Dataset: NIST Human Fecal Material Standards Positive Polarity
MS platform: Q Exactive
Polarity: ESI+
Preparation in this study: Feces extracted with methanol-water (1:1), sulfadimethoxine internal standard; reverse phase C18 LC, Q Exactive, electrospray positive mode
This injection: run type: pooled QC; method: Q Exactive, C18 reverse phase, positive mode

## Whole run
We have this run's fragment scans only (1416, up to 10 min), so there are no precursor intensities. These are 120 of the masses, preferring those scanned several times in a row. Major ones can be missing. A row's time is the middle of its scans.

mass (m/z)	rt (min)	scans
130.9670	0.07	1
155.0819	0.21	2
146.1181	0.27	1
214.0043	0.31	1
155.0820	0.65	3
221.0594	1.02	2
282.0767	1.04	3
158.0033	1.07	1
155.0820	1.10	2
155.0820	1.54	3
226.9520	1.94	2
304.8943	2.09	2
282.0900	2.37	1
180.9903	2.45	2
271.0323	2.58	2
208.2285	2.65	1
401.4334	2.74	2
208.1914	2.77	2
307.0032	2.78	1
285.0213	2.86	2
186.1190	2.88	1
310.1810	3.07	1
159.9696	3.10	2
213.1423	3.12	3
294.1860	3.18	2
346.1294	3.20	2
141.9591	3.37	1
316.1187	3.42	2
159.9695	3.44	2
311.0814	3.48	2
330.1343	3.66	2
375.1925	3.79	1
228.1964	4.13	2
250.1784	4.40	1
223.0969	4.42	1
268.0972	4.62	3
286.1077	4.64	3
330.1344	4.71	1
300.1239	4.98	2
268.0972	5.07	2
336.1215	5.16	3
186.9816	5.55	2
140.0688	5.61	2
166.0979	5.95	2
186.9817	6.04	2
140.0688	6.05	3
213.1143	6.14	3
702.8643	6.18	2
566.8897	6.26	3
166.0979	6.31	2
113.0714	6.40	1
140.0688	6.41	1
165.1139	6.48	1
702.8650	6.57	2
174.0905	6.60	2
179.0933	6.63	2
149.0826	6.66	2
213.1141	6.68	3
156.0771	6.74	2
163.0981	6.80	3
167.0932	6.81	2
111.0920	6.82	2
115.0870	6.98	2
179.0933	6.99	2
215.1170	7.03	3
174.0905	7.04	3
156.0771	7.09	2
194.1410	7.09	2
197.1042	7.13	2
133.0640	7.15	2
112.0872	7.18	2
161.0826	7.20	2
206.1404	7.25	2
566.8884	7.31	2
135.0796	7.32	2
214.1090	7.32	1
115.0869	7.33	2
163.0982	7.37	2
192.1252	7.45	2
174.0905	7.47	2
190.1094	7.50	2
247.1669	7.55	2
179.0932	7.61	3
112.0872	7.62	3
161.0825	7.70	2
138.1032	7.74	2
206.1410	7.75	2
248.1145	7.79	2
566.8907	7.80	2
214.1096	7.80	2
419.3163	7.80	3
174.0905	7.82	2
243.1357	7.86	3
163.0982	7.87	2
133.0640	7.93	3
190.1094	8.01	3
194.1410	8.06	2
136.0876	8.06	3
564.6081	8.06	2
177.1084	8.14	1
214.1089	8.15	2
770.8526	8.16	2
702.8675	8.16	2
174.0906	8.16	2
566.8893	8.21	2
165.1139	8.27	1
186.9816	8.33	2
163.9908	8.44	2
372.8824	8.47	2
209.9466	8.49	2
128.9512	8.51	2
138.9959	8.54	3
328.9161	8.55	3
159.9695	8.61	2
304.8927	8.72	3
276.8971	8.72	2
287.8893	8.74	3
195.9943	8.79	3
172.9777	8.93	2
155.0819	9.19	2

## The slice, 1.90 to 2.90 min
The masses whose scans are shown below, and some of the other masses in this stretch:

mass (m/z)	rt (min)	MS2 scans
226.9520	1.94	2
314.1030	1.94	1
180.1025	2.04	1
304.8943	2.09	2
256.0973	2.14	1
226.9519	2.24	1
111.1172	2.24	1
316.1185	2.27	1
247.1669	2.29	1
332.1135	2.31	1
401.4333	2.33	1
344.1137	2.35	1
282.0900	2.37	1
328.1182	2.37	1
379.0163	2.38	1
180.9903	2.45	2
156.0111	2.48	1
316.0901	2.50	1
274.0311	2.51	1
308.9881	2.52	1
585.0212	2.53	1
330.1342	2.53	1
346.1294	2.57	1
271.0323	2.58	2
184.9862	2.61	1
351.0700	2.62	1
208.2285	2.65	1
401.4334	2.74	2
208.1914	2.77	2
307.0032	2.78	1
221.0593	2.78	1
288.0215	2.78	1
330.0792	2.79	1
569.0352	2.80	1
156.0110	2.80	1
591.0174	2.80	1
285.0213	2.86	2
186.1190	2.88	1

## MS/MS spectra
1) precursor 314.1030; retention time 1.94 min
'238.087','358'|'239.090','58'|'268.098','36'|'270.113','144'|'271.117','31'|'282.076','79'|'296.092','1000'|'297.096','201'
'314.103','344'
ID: C17H16NO5+; most likely C17H15NO5 as [M+H]+. No structure assigned.

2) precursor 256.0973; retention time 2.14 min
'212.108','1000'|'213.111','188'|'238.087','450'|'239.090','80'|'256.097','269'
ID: C15H14NO3+; most likely C15H13NO3 as [M+H]+. No structure assigned.

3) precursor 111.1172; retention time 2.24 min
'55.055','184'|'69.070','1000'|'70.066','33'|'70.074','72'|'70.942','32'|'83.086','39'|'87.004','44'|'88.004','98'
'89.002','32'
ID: C8H15+; most likely C8H16O as [M+H-H2O]+. No structure assigned. This scan alone may not settle the call.
Possible structures for C8H16O [M+H-H2O]+ (probability): 1-Octen-3-ol, C=CC(O)CCCCC, p=22%; not listed, p=78%

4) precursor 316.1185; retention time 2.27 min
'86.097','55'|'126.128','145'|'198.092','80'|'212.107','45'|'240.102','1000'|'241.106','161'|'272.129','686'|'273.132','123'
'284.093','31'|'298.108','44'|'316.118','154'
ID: Ion formula probably C17H18NO5+.

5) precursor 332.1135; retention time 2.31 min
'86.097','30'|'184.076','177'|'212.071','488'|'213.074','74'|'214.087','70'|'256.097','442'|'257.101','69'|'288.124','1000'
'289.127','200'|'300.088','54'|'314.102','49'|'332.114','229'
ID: C17H18NO6+; most likely C17H17NO6 as [M+H]+. No structure assigned.
Possible structures for C17H17NO6 [M+H]+ (probability): COC(=O)Oc1c(C)nc(C)c(OC(=O)OC)c1-c1ccccc1, p=15%; not listed, p=85%

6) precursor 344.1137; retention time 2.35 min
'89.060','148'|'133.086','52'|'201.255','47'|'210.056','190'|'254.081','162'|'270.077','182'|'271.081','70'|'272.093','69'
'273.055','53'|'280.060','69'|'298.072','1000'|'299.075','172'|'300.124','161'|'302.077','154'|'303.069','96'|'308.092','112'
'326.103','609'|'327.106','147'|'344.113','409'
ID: Tentatively CCOC(=O)c1c(C)nc(C)c(C(=O)O)c1-c1cccc2c1OCO2 (C18H17NO6, [M+H]+).
Possible structures for C18H17NO6 [M+H]+ (probability): CCOC(=O)c1c(C)nc(C)c(C(=O)O)c1-c1cccc2c1OCO2, p=58%; CCOC(=O)Cc1c(C(=O)O)c2c(n1C)C(=O)c1ccccc1CO2, p=5%; not listed, p=37%

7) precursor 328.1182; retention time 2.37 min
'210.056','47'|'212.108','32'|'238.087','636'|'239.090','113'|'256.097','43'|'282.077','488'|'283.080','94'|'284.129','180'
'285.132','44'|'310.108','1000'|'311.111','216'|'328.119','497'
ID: C18H18NO5+; most likely C18H17NO5 as [M+H]+. No structure assigned.

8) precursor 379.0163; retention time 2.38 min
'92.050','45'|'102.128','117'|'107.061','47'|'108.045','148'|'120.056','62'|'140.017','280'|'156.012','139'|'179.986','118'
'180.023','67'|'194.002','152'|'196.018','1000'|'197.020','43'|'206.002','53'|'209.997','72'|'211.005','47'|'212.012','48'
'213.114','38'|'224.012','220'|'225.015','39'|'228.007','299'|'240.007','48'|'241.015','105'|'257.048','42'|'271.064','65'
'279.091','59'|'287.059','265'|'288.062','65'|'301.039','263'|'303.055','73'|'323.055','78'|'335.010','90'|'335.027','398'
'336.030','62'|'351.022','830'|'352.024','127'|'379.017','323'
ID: Mass differences fit CO to 351.022, CO2 to 335.027. Low-mass fragments fit 120.056 C6H6N3+, 108.045 C6H6NO+, 102.128 C6H16N+.

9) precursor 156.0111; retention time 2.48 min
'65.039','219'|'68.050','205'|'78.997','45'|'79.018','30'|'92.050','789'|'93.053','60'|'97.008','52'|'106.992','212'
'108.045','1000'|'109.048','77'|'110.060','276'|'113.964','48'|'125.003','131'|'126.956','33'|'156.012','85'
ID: Sulfanilic acid, Nc1ccc(S(=O)(=O)O)cc1; C6H7NO3S, [M+H-H2O]+. No standard was run.
Possible structures for C6H7NO3S [M+H-H2O]+ (probability): Sulfanilic acid, Nc1ccc(S(=O)(=O)O)cc1, p=96%; not listed, p=4%

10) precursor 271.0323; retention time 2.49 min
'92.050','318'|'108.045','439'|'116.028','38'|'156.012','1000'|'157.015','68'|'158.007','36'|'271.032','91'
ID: Putatively sulfamethizole (C9H10N4O2S2, [M+H]+): Cc1nnc(NS(=O)(=O)c2ccc(N)cc2)s1 No standard was run, so an isomer is possible.

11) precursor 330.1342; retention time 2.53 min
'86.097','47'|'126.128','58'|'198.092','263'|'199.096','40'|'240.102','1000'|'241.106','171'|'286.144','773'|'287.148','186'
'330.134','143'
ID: C18H20NO5+; most likely C18H19NO5 as [M+H]+. No structure assigned.

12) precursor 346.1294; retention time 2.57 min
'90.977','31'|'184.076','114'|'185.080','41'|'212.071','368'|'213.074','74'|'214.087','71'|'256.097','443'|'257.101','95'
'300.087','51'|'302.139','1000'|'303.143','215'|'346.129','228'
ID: Ion formula probably C18H20NO6+.

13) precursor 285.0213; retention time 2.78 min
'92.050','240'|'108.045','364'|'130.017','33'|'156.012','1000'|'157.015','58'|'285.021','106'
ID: Neutral formula C10H9ClN4O2S ([M+H]+); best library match Sulfachloropyridazine, SMILES Nc1ccc(S(=O)(=O)Nc2ccc(Cl)nn2)cc1. Could also be Sulfaclozine (Nc1ccc(S(=O)(=O)Nc2cncc(Cl)n2)cc1).

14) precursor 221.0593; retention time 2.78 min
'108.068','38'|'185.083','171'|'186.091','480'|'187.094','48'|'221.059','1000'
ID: C10H10ClN4+; most likely C10H9ClN4 as [M+H]+. No structure assigned.
Possible structures for C10H9ClN4 [M+H]+ (probability): 4-N-(6-chloropyridazin-3-yl)benzene-1,4-diamine, Nc1ccc(Nc2ccc(Cl)nn2)cc1, p=17%; 4-N-(5-chloropyrimidin-2-yl)benzene-1,4-diamine, Nc1ccc(Nc2ncc(Cl)cn2)cc1, p=4%; Nc1ccc(Nc2nccc(Cl)n2)cc1 (in silico), p=3%; not listed, p=76%

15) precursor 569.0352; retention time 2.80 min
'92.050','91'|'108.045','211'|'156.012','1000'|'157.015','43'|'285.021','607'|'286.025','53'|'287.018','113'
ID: Appears at about the same time as scan 13, and together they fit one molecule, C10H9ClN4O2S, as [M+H]+ there and [2M+H]+ here. That would make the ion C20H19Cl2N8O4S2+.

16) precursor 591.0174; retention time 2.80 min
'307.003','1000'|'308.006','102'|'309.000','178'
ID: Comes out with scan 13, and the two masses fit one molecule, C10H9ClN4O2S, as [M+H]+ there and [2M+Na]+ here. That would make the ion C20H18Cl2N8NaO4S2+.

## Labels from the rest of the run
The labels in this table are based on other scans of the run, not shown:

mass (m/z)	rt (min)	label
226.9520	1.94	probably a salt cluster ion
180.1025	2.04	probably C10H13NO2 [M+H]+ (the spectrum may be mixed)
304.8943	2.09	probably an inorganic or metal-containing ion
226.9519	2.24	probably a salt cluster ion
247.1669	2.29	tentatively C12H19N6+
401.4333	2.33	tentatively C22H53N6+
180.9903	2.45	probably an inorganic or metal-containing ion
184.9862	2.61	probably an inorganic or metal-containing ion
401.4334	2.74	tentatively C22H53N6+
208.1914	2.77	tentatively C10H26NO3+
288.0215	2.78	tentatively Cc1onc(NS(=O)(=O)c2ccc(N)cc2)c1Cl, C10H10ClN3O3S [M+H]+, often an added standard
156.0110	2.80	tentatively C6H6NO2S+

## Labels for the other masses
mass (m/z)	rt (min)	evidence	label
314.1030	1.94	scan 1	probably C17H15NO5 [M+H]+
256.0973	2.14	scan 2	probably C15H13NO3 [M+H]+
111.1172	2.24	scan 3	probably C8H16O [M+H-H2O]+
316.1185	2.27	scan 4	tentatively C17H18NO5+
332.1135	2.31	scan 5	probably C17H17NO6 [M+H]+
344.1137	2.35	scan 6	tentatively CCOC(=O)c1c(C)nc(C)c(C(=O)O)c1-c1cccc2c1OCO2, C18H17NO6 [M+H]+
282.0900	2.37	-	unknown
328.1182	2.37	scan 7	probably C18H17NO5 [M+H]+
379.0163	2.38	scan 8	unknown
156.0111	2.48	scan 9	Sulfanilic acid, C6H7NO3S [M+H-H2O]+, usually a lab contaminant
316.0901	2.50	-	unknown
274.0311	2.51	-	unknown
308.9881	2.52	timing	probably [M+K]+ of the molecule that gives 271.0323 (putatively sulfamethizole), often an added standard
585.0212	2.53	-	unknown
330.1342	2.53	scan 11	probably C18H19NO5 [M+H]+
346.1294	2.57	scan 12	tentatively C18H20NO6+
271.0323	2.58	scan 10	putatively sulfamethizole, C9H10N4O2S2 [M+H]+, often an added standard
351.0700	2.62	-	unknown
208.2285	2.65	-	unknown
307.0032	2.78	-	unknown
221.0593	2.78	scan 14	probably C10H9ClN4 [M+H]+
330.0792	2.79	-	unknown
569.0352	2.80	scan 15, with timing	probably [2M+H]+ of the molecule that gives 285.0213 (putatively Sulfachloropyridazine or an isomer), often an added standard
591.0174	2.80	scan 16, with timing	probably [2M+Na]+ of the molecule that gives 285.0213 (putatively Sulfachloropyridazine or an isomer), often an added standard
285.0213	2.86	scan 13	putatively Sulfachloropyridazine or an isomer, C10H9ClN4O2S [M+H]+, often an added standard
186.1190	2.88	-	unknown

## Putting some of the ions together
- At 2.58 min, 2 masses probably come from one molecule, putatively sulfamethizole (C9H10N4O2S2), often an added standard: 271.0323 [M+H]+ and 308.9881 [M+K]+.
- At 2.86 min, 3 masses probably come from one molecule, putatively Sulfachloropyridazine or an isomer (C10H9ClN4O2S), often an added standard: 285.0213 [M+H]+, 569.0352 [2M+H]+ and 591.0174 [2M+Na]+.